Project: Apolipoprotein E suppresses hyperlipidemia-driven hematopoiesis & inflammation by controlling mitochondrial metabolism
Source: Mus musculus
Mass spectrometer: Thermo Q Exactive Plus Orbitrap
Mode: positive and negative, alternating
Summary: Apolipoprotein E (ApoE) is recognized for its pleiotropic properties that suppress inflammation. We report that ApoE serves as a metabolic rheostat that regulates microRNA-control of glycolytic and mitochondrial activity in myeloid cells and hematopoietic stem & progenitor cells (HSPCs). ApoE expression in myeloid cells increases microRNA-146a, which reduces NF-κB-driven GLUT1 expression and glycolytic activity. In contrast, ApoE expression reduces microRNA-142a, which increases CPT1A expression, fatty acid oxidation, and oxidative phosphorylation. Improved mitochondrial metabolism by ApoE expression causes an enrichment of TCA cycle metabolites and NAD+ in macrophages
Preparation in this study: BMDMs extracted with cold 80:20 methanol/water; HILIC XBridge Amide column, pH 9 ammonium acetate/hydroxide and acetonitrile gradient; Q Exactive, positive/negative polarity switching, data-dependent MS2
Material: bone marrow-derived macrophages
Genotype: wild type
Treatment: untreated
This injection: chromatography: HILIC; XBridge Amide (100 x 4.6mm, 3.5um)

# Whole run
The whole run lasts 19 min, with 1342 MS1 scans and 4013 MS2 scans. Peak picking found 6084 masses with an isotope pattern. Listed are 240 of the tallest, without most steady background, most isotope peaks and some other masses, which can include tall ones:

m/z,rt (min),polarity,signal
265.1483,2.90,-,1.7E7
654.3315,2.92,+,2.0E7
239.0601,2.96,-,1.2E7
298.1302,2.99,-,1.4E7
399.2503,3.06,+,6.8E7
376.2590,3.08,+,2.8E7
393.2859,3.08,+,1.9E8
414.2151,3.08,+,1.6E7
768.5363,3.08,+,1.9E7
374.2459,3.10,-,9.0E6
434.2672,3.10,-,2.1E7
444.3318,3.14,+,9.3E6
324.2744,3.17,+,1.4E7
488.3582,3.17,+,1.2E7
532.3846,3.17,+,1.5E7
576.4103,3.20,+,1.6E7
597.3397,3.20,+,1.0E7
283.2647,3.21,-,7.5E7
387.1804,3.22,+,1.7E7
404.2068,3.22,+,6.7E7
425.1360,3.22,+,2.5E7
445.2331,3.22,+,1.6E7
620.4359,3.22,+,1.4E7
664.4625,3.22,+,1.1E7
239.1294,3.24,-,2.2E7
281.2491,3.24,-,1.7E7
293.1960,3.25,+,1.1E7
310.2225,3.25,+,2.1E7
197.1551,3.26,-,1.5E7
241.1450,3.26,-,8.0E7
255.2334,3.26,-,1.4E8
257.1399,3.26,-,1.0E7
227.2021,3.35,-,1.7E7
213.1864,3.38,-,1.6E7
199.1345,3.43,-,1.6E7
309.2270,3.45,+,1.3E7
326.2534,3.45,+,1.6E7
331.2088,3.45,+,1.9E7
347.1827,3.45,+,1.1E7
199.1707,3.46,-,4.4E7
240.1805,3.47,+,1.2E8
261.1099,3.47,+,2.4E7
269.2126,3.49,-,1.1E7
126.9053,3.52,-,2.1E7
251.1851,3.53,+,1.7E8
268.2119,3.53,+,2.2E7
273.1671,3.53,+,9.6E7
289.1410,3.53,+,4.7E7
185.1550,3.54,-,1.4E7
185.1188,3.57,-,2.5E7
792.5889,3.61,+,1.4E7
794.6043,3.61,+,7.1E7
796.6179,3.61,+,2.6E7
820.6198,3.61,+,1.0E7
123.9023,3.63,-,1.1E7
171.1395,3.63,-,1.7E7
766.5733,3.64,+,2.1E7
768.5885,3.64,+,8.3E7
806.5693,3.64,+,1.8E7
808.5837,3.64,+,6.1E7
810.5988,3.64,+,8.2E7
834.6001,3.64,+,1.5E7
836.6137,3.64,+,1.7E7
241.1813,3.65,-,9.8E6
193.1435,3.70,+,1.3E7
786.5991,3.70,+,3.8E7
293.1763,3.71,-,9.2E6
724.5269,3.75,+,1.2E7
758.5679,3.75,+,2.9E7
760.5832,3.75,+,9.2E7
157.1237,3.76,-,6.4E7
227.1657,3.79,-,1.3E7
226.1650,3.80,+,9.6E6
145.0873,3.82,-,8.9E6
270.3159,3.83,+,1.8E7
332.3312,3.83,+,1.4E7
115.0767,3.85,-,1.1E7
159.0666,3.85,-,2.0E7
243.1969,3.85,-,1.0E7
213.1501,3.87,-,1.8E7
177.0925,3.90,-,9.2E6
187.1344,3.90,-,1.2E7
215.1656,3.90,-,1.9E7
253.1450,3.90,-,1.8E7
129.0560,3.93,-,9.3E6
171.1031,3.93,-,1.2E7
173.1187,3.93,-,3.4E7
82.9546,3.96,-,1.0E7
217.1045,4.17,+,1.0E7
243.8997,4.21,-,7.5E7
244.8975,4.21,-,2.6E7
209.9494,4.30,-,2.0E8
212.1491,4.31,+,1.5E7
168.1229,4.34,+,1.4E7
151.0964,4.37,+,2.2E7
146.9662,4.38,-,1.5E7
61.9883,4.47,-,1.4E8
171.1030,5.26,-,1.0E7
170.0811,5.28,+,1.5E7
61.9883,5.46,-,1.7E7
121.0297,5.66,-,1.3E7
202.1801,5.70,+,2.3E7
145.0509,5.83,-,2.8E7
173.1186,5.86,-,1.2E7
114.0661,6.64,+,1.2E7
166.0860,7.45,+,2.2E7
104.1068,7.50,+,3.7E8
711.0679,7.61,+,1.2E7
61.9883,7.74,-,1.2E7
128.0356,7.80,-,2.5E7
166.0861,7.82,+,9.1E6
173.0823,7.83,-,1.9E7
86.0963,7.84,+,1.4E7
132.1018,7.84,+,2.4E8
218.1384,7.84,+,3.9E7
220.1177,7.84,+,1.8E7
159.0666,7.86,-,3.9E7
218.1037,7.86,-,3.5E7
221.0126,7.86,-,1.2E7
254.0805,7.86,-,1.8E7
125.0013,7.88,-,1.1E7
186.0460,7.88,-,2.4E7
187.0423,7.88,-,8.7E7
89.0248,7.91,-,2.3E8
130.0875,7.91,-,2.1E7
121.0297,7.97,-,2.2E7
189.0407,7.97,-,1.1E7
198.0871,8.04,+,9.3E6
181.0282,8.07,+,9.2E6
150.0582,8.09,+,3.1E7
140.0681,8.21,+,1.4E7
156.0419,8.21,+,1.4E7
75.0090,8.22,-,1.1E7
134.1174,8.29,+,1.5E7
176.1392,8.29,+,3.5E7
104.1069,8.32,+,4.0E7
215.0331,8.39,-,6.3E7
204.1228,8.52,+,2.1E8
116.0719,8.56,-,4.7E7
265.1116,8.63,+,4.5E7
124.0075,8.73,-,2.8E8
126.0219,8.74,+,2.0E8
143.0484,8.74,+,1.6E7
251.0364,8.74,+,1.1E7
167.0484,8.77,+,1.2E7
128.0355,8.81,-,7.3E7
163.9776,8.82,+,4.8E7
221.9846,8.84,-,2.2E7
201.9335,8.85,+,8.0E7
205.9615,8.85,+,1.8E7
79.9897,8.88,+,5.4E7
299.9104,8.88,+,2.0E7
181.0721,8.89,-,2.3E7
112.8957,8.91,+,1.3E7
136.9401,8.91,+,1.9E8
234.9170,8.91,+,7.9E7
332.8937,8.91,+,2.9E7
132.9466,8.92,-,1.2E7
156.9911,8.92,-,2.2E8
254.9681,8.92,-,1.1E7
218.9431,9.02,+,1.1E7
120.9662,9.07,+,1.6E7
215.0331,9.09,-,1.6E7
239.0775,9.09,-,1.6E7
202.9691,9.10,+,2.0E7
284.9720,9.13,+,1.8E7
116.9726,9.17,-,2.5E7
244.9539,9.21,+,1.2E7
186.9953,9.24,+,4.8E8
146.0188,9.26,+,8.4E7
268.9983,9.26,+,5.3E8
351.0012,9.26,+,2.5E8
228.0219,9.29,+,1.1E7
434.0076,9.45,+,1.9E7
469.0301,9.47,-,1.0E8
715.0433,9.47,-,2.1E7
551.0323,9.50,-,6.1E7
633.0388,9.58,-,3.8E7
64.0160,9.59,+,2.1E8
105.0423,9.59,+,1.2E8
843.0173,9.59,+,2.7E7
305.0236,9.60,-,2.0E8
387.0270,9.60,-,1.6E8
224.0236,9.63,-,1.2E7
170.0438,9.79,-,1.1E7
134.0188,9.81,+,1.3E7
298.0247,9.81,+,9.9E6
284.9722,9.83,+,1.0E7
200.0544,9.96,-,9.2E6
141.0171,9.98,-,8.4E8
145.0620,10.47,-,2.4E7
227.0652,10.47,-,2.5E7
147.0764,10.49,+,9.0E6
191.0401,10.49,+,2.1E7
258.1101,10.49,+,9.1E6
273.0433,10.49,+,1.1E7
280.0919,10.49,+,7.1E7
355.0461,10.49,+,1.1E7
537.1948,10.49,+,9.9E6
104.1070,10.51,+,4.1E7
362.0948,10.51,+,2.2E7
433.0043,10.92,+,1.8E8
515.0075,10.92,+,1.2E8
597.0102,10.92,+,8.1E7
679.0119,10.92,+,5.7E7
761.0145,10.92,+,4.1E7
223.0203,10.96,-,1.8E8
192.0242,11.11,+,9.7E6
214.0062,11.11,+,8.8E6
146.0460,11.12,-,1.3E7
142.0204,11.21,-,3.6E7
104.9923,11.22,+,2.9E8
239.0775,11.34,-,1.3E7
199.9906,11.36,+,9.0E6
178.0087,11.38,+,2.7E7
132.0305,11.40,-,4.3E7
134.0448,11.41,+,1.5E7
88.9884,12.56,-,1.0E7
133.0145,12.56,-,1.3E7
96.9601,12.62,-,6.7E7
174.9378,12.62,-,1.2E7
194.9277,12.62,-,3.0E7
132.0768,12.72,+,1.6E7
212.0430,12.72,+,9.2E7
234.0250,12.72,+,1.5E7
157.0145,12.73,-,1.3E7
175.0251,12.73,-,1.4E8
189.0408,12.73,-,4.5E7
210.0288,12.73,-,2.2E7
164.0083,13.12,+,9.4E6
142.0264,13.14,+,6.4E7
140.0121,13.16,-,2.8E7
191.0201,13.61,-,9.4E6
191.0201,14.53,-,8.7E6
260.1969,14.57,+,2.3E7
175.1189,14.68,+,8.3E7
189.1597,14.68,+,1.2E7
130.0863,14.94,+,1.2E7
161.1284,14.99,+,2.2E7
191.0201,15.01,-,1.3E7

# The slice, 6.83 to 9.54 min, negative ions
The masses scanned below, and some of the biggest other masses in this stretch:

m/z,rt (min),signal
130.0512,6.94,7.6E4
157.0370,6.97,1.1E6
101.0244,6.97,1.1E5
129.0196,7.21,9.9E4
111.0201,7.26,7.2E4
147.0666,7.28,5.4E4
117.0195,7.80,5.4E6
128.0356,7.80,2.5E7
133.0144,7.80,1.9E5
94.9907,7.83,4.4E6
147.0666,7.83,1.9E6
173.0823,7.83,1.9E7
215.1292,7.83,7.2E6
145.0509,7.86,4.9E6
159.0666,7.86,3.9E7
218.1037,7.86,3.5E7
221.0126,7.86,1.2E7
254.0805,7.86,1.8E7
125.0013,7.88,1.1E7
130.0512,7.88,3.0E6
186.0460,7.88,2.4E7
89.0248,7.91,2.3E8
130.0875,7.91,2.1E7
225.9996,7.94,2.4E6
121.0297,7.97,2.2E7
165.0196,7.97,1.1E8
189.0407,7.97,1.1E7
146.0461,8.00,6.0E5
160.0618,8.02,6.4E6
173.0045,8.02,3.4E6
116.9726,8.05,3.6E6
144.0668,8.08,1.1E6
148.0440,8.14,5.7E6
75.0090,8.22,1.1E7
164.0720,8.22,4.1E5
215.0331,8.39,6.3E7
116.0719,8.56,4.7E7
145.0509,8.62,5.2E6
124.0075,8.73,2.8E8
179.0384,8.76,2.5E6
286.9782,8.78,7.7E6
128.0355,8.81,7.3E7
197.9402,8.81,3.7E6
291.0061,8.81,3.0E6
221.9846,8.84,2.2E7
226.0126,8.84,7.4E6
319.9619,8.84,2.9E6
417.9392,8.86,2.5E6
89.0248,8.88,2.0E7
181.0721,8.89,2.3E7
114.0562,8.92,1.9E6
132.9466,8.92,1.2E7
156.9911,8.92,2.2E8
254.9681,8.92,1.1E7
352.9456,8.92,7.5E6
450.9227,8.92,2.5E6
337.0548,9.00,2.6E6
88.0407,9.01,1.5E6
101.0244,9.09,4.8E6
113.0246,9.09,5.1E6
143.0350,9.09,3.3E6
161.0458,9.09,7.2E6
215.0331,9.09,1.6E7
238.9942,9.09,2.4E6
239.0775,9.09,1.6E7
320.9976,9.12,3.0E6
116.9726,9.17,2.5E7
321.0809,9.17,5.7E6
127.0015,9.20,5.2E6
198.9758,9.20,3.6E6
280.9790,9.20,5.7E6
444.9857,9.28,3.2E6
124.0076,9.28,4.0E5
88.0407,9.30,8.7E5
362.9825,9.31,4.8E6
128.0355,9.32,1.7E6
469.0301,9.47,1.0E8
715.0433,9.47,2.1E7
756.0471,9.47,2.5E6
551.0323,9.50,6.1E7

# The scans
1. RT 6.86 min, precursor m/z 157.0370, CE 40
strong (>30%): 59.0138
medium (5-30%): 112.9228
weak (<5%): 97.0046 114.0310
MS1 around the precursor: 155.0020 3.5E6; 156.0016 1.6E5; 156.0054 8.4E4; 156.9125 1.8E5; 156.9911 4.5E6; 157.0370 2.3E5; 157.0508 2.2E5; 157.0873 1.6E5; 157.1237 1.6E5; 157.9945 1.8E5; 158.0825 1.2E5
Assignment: Ion C4H5N4O3-, likely [M-H]- of C4H6N4O3; structure open. (p = 0.95).
Possible structures for C4H6N4O3 [M-H]- (probability):
  Allantoin, NC(=O)NC1N=C(O)N=C1O (48%)
  6-amino-5-hydroxyimino-1,3-diazinane-2,4-dione, NC1NC(=O)NC(=O)C1=NO (3%)
  none of these (49%)
Peak assignments:
  m/z 59.0138 C2H3O2- (loss of C2H2N4O)

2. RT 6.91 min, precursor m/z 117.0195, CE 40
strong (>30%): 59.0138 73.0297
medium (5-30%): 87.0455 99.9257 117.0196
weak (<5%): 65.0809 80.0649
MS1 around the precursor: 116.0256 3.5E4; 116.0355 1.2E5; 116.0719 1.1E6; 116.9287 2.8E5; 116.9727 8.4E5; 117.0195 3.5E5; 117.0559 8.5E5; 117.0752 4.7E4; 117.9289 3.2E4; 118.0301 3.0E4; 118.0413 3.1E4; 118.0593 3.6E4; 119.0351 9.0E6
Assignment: The ion is C4H5O4-. (p = 1.00).
Peak assignments:
  m/z 117.0196 C4H5O4- (precursor)
  m/z 73.0297 C3H5O2- (loss of CO2)
  m/z 59.0138 C2H3O2- (loss of C2H2O2)

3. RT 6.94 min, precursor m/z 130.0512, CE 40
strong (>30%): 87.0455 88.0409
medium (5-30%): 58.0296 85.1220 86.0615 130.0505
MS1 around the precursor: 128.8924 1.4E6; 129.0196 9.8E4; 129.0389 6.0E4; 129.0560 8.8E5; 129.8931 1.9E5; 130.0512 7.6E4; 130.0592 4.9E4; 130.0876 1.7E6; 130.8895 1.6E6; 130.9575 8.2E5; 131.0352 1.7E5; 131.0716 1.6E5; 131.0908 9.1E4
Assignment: The ion is C5H8NO3-. (p = 1.00). Likely class: Carboxylic acids and derivatives.
Peak assignments:
  m/z 130.0505 C5H8NO3- (precursor)
  m/z 88.0409 C3H6NO2- (loss of C2H2O)
  m/z 87.0455 C4H7O2- (loss of HNCO)
  m/z 86.0615 C4H8NO- (loss of CO2)
  m/z 58.0296 C2H4NO- (loss of C3H4O2)

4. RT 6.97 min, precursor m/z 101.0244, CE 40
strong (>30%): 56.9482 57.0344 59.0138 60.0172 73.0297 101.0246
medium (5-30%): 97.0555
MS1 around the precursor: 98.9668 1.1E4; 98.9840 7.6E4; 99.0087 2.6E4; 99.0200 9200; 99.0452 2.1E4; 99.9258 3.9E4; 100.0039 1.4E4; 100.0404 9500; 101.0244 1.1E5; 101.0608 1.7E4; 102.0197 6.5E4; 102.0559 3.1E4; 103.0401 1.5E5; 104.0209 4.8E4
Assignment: The ion is C4H5O3-. (p = 1.00).
Peak assignments:
  m/z 101.0246 C4H5O3- (precursor)
  m/z 73.0297 C3H5O2- (loss of CO)
  m/z 59.0138 C2H3O2- (loss of C2H2O)
  m/z 57.0344 C3H5O- (loss of CO2)

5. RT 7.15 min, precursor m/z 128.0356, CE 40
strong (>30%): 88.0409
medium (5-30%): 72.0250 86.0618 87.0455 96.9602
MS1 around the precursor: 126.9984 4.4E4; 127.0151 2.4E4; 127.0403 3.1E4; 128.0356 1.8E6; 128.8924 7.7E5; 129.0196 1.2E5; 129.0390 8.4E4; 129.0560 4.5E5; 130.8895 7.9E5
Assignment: The ion is C5H6NO3-. A better scan would help confirm this. (p = 0.90)

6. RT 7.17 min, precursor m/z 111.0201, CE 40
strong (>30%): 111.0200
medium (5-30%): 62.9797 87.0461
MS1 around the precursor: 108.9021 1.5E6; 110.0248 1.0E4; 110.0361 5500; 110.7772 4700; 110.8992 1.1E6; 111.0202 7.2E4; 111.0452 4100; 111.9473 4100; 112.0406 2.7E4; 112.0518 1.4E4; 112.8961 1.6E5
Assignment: The ion is C4H3N2O2-. A better scan would help confirm this. The spectrum may be mixed.

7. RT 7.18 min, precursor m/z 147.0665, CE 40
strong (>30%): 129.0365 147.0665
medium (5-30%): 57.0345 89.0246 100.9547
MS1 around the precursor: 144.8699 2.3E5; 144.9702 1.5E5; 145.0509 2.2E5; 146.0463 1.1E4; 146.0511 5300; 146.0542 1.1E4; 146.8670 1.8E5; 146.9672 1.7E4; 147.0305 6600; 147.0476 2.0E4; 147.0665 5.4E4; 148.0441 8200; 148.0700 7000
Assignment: The ion is C6H11O4-. The spectrum may be mixed.

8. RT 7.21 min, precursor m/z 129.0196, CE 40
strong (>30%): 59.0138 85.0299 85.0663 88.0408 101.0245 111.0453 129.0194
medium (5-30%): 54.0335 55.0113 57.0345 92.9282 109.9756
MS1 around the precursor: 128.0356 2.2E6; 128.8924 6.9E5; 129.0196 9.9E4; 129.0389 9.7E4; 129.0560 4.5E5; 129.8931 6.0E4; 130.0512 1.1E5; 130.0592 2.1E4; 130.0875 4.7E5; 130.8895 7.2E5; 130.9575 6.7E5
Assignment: Ion C5H5O4-, likely [M-H]- of C5H6O4; structure open. A better scan would help confirm this. (p = 0.86) The spectrum may be mixed.
Possible structures for C5H6O4 [M-H]- (probability):
  O=C1CCC(C(=O)O)O1 (6%)
  Itaconic acid, C=C(CC(=O)O)C(=O)O (5%)
  none of these (89%)
Peak assignments:
  m/z 129.0194 C5H5O4- (precursor)
  m/z 101.0245 C4H5O3- (loss of CO)
  m/z 85.0299 C4H5O2- (loss of CO2)
  m/z 59.0138 C2H3O2- (loss of C3H2O2)
  m/z 57.0345 C3H5O- (loss of C2O3)

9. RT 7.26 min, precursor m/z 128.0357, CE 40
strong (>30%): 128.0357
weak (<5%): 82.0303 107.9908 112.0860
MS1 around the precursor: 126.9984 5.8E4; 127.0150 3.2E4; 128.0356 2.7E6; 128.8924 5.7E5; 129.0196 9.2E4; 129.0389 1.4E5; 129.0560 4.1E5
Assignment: The ion is C5H6NO3-.

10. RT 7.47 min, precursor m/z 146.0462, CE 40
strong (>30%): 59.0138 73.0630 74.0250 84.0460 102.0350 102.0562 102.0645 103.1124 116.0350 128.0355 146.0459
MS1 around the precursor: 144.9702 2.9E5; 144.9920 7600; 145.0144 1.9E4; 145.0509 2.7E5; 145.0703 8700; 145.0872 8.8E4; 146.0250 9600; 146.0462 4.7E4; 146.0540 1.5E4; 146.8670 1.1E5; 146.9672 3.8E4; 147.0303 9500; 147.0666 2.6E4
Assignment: The ion is C5H8NO4-. (p = 1.00). Likely class: Carboxylic acids and derivatives.
Peak assignments:
  m/z 146.0459 C5H8NO4- (precursor)
  m/z 128.0355 C5H6NO3- (loss of H2O)
  m/z 116.0350 C4H6NO3- (loss of CH2O)
  m/z 102.0562 C4H8NO2- (loss of CO2)
  m/z 84.0460 C4H6NO- (loss of CH2O3)
  m/z 74.0250 C2H4NO2- (loss of C3H4O2)
  m/z 59.0138 C2H3O2- (loss of C3H5NO2)

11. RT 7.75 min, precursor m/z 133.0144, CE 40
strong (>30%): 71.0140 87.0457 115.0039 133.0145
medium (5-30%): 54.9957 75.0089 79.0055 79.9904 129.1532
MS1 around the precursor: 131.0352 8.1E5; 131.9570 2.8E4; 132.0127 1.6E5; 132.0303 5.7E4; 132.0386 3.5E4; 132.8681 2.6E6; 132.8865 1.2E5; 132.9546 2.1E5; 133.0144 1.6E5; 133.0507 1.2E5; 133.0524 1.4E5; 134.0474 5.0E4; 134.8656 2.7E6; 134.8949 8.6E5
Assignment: The ion is C4H5O5-. (p = 1.00).
Peak assignments:
  m/z 133.0145 C4H5O5- (precursor)
  m/z 115.0039 C4H3O4- (loss of H2O)
  m/z 79.9904 C4O2-•
  m/z 75.0089 C2H3O3- (loss of C2H2O2)
  m/z 71.0140 C3H3O2- (loss of CH2O3)

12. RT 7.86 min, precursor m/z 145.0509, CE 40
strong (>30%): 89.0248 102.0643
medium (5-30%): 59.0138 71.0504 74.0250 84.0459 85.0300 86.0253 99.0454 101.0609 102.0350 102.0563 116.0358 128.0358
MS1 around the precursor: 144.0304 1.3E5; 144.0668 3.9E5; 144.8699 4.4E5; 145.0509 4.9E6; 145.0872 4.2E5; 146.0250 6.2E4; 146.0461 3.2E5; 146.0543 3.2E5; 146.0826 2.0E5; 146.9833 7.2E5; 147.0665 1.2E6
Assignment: The ion is C6H9O4-. (p = 0.95).
Peak assignments:
  m/z 101.0609 C5H9O2- (loss of CO2)
  m/z 99.0454 C5H7O2- (loss of CH2O2)
  m/z 89.0248 C3H5O3- (loss of C3H4O)
  m/z 85.0300 C4H5O2- (loss of C2H4O2)
  m/z 71.0504 C4H7O- (loss of C2H2O3)
  m/z 59.0138 C2H3O2- (loss of C4H6O2)

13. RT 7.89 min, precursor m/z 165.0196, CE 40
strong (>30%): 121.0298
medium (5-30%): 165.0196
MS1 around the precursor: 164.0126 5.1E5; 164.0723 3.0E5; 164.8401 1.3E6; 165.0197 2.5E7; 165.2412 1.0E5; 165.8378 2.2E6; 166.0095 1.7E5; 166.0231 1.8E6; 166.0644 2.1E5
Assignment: Ion C8H5O4-, likely [M-H]- of C8H6O4; structure open. A better scan would help confirm this. (p = 0.93).
Possible structures for C8H6O4 [M-H]- (probability):
  Terephthalic acid, O=C(O)c1ccc(C(=O)O)cc1 (44%)
  none of these (56%)
Peak assignments:
  m/z 165.0196 C8H5O4- (precursor)
  m/z 121.0298 C7H5O2- (loss of CO2)

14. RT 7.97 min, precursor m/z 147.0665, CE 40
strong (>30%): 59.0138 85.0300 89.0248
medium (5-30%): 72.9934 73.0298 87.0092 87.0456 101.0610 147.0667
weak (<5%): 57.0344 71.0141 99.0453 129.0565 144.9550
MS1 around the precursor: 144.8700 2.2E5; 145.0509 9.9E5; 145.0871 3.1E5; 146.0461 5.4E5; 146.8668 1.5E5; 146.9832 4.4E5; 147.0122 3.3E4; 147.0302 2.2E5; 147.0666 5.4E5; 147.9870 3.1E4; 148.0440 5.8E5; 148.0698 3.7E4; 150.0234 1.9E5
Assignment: The ion is C6H11O4-. (p = 1.00).
Peak assignments:
  m/z 147.0667 C6H11O4- (precursor)
  m/z 101.0610 C5H9O2- (loss of CH2O2)
  m/z 99.0453 C5H7O2- (loss of CH4O2)
  m/z 89.0248 C3H5O3- (loss of C3H6O)
  m/z 87.0456 C4H7O2- (loss of C2H4O2)
  m/z 87.0092 C3H3O3- (loss of C3H8O)
  m/z 85.0300 C4H5O2- (loss of C2H6O2)
  m/z 73.0298 C3H5O2- (loss of C3H6O2)
  m/z 72.9934 C2HO3- (loss of C4H10O)
  m/z 59.0138 C2H3O2- (loss of C4H8O2)
  m/z 57.0344 C3H5O- (loss of C3H6O3)

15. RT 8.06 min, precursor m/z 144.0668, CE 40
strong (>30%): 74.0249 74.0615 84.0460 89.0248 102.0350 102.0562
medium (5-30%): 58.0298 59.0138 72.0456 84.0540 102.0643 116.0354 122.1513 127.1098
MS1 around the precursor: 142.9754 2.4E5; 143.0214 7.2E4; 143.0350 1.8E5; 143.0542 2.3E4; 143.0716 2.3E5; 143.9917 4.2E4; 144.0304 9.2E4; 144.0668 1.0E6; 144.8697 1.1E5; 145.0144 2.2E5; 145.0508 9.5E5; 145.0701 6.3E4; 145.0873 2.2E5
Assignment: The ion is C6H10NO3-. (p = 0.98). Likely class: Carboxylic acids and derivatives.
Peak assignments:
  m/z 116.0354 C4H6NO3- (loss of C2H4)
  m/z 102.0562 C4H8NO2- (loss of C2H2O)
  m/z 89.0248 C3H5O3- (loss of C3H5N)
  m/z 84.0460 C4H6NO- (loss of C2H4O2)
  m/z 74.0615 C3H8NO- (loss of C3H2O2)
  m/z 74.0249 C2H4NO2- (loss of C4H6O)
  m/z 72.0456 C3H6NO- (loss of C3H4O2)
  m/z 59.0138 C2H3O2- (loss of C4H7NO)
  m/z 58.0298 C2H4NO- (loss of C4H6O2)

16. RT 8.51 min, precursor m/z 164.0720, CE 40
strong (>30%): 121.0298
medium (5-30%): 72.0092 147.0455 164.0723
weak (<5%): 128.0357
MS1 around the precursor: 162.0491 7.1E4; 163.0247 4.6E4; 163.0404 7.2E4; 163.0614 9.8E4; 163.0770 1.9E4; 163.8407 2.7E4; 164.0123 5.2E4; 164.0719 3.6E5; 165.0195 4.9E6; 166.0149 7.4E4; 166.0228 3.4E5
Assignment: Ion C9H10NO2-, likely [M-H]- of C9H11NO2; structure open. (p = 0.98).
Possible structures for C9H11NO2 [M-H]- (probability):
  Phenylalanine, NC(Cc1ccccc1)C(=O)O (18%)
  2-amino-3,4-dihydro-2H-chromen-7-ol, NC1CCc2ccc(O)cc2O1 (4%)
  none of these (78%)
Peak assignments:
  m/z 164.0723 C9H10NO2- (precursor)
  m/z 147.0455 C9H7O2- (loss of NH3)
  m/z 121.0298 C7H5O2- (loss of C2H5N)
  m/z 72.0092 C2H2NO2- (loss of C7H8)

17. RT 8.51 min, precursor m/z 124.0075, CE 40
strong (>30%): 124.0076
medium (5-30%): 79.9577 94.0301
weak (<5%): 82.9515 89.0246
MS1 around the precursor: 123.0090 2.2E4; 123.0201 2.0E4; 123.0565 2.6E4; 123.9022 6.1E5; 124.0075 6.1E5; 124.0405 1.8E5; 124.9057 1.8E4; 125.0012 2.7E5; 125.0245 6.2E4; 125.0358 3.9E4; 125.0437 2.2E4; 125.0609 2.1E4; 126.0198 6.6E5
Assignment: Best structure, with high confidence: Taurine, NCCS(=O)(=O)O (C2H7NO3S, [M-H]-). (p = 0.97). Likely class: Organic sulfonic acids and derivatives.
Possible structures for C2H7NO3S [M-H]- (probability):
  Taurine, NCCS(=O)(=O)O (97%)
  none of these (3%)

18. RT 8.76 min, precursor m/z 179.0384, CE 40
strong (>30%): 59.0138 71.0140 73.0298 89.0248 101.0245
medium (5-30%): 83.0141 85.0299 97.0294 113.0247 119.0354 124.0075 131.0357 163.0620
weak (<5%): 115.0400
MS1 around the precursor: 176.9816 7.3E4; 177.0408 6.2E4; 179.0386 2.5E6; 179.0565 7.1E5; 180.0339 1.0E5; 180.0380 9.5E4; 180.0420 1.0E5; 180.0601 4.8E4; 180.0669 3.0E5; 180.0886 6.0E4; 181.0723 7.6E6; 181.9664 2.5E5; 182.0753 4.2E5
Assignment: Ion C6H11O4S-, likely [M-H]- of C6H12O4S; structure open. (p = 0.86). Likely class: Organooxygen compounds.
Possible structures for C6H12O4S [M-H]- (probability):
  S5-methyl-5-thio-ribose, CSCC1OC(O)C(O)C1O (22%)
  2-(hydroxymethyl)-5-methylsulfanyloxolane-3,4-diol, CSC1OC(CO)C(O)C1O (12%)
  2-(hydroxymethyl)-5-sulfanyloxane-3,4-diol, OCC1OCC(S)C(O)C1O (3%)
  2-(sulfanylmethyl)oxane-3,4,5-triol, OC1COC(CS)C(O)C1O (in silico) (3%)
  none of these (60%)
Peak assignments:
  m/z 131.0357 C5H7O4- (loss of CH4S)
  m/z 119.0354 C4H7O4- (loss of C2H4S)
  m/z 115.0400 C5H7O3- (loss of CH4OS)
  m/z 113.0247 C5H5O3-
  m/z 101.0245 C4H5O3- (loss of C2H6OS)
  m/z 97.0294 C5H5O2-
  m/z 89.0248 C3H5O3- (loss of C3H6OS)
  m/z 85.0299 C4H5O2- (loss of C2H6O2S)
  m/z 83.0141 C4H3O2-
  m/z 73.0298 C3H5O2-
  m/z 71.0140 C3H3O2-
  m/z 59.0138 C2H3O2-

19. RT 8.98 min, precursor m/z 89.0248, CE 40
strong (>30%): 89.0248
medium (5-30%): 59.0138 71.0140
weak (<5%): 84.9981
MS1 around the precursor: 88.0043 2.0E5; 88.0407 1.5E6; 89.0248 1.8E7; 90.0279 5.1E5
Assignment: The ion is C3H5O3-. May be an in-source fragment. (p = 0.99).
Peak assignments:
  m/z 89.0248 C3H5O3- (precursor)
  m/z 71.0140 C3H3O2- (loss of H2O)
  m/z 59.0138 C2H3O2- (loss of CH2O)

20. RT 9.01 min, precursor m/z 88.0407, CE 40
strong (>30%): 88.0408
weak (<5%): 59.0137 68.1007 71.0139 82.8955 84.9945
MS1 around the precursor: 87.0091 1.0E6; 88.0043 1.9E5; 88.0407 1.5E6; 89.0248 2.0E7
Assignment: Ion C3H6NO2-, likely [M-H]- of C3H7NO2; structure open. (p = 0.98).
Possible structures for C3H7NO2 [M-H]- (probability):
  beta-Alanine, NCCC(=O)O (41%)
  Alanine, CC(N)C(=O)O (4%)
  none of these (55%)
Peak assignments:
  m/z 88.0408 C3H6NO2- (precursor)
  m/z 71.0139 C3H3O2- (loss of NH3)
  m/z 59.0137 C2H3O2- (loss of CH3N)

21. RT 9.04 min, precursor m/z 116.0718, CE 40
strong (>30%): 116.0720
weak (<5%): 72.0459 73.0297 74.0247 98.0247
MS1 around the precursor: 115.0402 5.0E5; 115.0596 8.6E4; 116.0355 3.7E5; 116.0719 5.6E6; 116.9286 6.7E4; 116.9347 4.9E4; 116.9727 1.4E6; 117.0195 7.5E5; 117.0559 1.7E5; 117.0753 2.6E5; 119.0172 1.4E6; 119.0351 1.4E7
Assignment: The ion is C5H10NO2-. (p = 1.00). Likely class: Carboxylic acids and derivatives.
Peak assignments:
  m/z 116.0720 C5H10NO2- (precursor)
  m/z 74.0247 C2H4NO2- (loss of C3H6)
  m/z 73.0297 C3H5O2- (loss of C2H5N)
  m/z 72.0459 C3H6NO- (loss of C2H4O)

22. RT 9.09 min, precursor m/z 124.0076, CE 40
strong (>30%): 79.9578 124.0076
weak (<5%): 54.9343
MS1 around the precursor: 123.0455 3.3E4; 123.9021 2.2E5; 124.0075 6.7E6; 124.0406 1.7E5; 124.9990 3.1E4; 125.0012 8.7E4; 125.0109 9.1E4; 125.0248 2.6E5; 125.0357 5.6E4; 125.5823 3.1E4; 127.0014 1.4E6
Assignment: Ion C2H6NO3S-, likely [M-H]- of C2H7NO3S; structure open. A better scan would help confirm this. (p = 0.89).
Possible structures for C2H7NO3S [M-H]- (probability):
  Taurine, NCCS(=O)(=O)O (43%)
  dimethylsulfamic acid, CN(C)S(=O)(=O)O (3%)
  none of these (54%)

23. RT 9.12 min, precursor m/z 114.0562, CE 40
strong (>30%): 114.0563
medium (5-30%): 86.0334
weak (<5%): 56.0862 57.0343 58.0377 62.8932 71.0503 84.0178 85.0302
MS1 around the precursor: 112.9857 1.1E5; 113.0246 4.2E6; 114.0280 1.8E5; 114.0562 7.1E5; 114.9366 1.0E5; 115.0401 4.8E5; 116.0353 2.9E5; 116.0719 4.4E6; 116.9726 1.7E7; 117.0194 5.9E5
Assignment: The ion is C5H8NO2-.

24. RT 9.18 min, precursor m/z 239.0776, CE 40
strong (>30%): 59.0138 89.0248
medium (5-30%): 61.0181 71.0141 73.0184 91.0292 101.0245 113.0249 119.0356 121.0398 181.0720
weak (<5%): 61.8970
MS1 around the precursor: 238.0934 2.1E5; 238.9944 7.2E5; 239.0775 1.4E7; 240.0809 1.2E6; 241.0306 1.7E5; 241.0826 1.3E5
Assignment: The ion is C8H15O8-. (p = 1.00).
Peak assignments:
  m/z 181.0720 C6H13O6- (loss of C2H2O2)
  m/z 119.0356 C4H7O4-
  m/z 113.0249 C5H5O3-
  m/z 101.0245 C4H5O3-
  m/z 89.0248 C3H5O3-
  m/z 71.0141 C3H3O2-
  m/z 59.0138 C2H3O2-

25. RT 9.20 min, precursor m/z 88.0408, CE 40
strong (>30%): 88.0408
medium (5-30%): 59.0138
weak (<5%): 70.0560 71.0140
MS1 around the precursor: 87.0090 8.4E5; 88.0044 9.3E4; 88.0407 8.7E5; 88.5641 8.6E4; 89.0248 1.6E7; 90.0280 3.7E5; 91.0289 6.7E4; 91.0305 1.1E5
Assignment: [M-H]- of C3H7NO2; probably beta-Alanine, NCCC(=O)O or a near isomer. (p = 0.70). Likely class: Carboxylic acids and derivatives.
Possible structures for C3H7NO2 [M-H]- (probability):
  beta-Alanine, NCCC(=O)O (40%)
  3-aminoprop-1-ene-1,2-diol, NCC(O)=CO (4%)
  none of these (56%)
Peak assignments:
  m/z 88.0408 C3H6NO2- (precursor)
  m/z 71.0140 C3H3O2- (loss of NH3)
  m/z 59.0138 C2H3O2- (loss of CH3N)

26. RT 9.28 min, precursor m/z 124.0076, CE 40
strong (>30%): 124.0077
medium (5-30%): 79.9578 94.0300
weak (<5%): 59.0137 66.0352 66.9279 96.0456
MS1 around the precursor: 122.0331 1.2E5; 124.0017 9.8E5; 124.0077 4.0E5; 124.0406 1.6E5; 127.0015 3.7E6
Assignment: [M-H]- of C2H7NO3S; probably Taurine, NCCS(=O)(=O)O or a near isomer. (p = 0.79) Likely class: Organic sulfonic acids and derivatives. The spectrum may be mixed.
Possible structures for C2H7NO3S [M-H]- (probability):
  Taurine, NCCS(=O)(=O)O (49%)
  dimethylsulfamic acid, CN(C)S(=O)(=O)O (5%)
  none of these (46%)
Peak assignments:
  m/z 124.0077 C2H6NO3S- (precursor)
  m/z 59.0137 C2H3O2- (loss of H3NOS)

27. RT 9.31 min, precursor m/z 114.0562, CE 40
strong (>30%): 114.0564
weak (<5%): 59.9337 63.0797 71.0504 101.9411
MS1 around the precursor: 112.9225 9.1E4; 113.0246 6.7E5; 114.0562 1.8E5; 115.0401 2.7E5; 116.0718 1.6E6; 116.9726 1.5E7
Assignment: Ion C5H8NO2-, likely [M-H]- of C5H9NO2; structure open.

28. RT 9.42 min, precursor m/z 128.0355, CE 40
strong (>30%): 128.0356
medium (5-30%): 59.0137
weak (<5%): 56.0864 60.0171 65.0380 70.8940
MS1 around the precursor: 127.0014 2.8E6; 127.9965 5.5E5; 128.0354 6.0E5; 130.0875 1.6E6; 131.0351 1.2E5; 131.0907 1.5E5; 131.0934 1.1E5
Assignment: The ion is C5H6NO3-.

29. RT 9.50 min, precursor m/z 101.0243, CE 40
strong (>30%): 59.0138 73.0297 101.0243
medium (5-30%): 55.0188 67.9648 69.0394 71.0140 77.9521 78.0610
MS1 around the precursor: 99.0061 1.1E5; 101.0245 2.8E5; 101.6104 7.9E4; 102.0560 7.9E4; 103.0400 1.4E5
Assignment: This mass peaks at the same time as that of scan 24, whose fragments include this mass, so it may be a piece formed before the scan. Without that clue: The ion is C4H5O3-. A better scan would help confirm this. (p = 0.98).
Peak assignments:
  m/z 101.0243 C4H5O3- (precursor)
  m/z 73.0297 C3H5O2- (loss of CO)
  m/z 71.0140 C3H3O2- (loss of CH2O)
  m/z 59.0138 C2H3O2- (loss of C2H2O)
  m/z 55.0188 C3H3O- (loss of CH2O2)

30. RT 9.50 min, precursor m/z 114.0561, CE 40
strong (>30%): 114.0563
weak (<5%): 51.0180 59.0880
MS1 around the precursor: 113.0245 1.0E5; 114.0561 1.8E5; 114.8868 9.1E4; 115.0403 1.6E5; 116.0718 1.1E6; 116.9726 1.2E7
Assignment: The ion is C5H8NO2-. A better scan would help confirm this.

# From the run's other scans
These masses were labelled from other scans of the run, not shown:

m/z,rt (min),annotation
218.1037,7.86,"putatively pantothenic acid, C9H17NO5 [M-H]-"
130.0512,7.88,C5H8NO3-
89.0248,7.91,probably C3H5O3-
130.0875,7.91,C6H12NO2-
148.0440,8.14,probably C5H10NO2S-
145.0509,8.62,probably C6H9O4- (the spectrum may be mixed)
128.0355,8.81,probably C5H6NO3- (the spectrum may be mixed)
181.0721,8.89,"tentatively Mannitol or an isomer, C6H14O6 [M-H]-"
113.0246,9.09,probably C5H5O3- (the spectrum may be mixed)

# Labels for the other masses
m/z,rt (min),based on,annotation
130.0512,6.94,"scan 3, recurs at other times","C5H8NO3- (perhaps background, or a peak's tail)"
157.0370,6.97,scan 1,probably C4H6N4O3 [M-H]-
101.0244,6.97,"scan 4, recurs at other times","C4H5O3- (perhaps background, or a peak's tail)"
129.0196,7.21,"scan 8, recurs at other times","probably C5H6O4 [M-H]- (the spectrum may be mixed) (perhaps background, or a peak's tail)"
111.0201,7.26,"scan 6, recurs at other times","probably C4H3N2O2- (the spectrum may be mixed) (perhaps background, or a peak's tail)"
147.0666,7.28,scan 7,probably C6H11O4- (the spectrum may be mixed)
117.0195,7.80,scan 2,C4H5O4-
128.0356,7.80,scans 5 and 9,probably C5H6NO3-
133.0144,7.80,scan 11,C4H5O5-
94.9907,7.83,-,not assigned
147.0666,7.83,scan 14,C6H11O4-
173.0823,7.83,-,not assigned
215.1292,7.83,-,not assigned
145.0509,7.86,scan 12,C6H9O4-
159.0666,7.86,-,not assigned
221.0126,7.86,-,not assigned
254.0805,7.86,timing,probably [M+Cl]- of the molecule that gives 218.1037 (putatively pantothenic acid)
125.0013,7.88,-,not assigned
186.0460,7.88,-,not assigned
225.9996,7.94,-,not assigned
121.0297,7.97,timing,probably an in-source fragment of the molecule that gives 165.0196 (C8H6O4)
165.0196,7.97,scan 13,probably C8H6O4 [M-H]-
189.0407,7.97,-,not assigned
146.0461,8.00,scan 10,C5H8NO4-
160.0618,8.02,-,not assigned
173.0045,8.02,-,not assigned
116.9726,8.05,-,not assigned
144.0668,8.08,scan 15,C6H10NO3-
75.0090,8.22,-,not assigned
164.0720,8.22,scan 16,probably C9H11NO2 [M-H]-
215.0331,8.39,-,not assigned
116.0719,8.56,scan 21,C5H10NO2-
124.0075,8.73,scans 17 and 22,"Taurine, C2H7NO3S [M-H]-"
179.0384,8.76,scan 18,probably C6H12O4S [M-H]-
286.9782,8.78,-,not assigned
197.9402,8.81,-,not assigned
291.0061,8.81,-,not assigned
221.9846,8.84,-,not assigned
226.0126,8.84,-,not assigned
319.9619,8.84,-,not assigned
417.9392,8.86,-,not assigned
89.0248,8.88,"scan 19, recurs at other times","C3H5O3- (perhaps background, or a peak's tail)"
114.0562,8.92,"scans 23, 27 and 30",probably C5H9NO2 [M-H]-
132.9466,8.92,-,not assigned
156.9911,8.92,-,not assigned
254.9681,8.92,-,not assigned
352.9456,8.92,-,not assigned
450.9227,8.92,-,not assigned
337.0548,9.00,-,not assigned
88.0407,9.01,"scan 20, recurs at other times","probably C3H7NO2 [M-H]- (perhaps background, or a peak's tail)"
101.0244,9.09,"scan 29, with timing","C4H5O3-, probably an in-source fragment of the molecule that gives 239.0775 (C8H15O8-)"
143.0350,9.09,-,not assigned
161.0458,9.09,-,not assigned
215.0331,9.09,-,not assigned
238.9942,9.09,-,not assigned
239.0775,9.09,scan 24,C8H15O8-
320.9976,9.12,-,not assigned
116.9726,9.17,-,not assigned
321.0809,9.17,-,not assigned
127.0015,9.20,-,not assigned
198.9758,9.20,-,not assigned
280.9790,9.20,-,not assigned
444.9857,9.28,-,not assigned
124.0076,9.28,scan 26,"likely Taurine or an isomer, C2H7NO3S [M-H]- (the spectrum may be mixed)"
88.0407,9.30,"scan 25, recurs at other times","likely beta-Alanine or an isomer, C3H7NO2 [M-H]- (perhaps background, or a peak's tail)"
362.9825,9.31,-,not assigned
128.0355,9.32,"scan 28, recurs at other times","probably C5H6NO3- (perhaps background, or a peak's tail)"
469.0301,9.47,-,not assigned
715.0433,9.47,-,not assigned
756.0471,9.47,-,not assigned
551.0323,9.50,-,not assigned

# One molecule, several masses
- At 7.86 min, 2 masses probably come from one molecule, putatively pantothenic acid (C9H17NO5): 218.1037 [M-H]- and 254.0805 [M+Cl]-.
- At 7.97 min, 2 masses probably come from one molecule, C8H6O4: 165.0196 [M-H]- and 121.0297 fragment.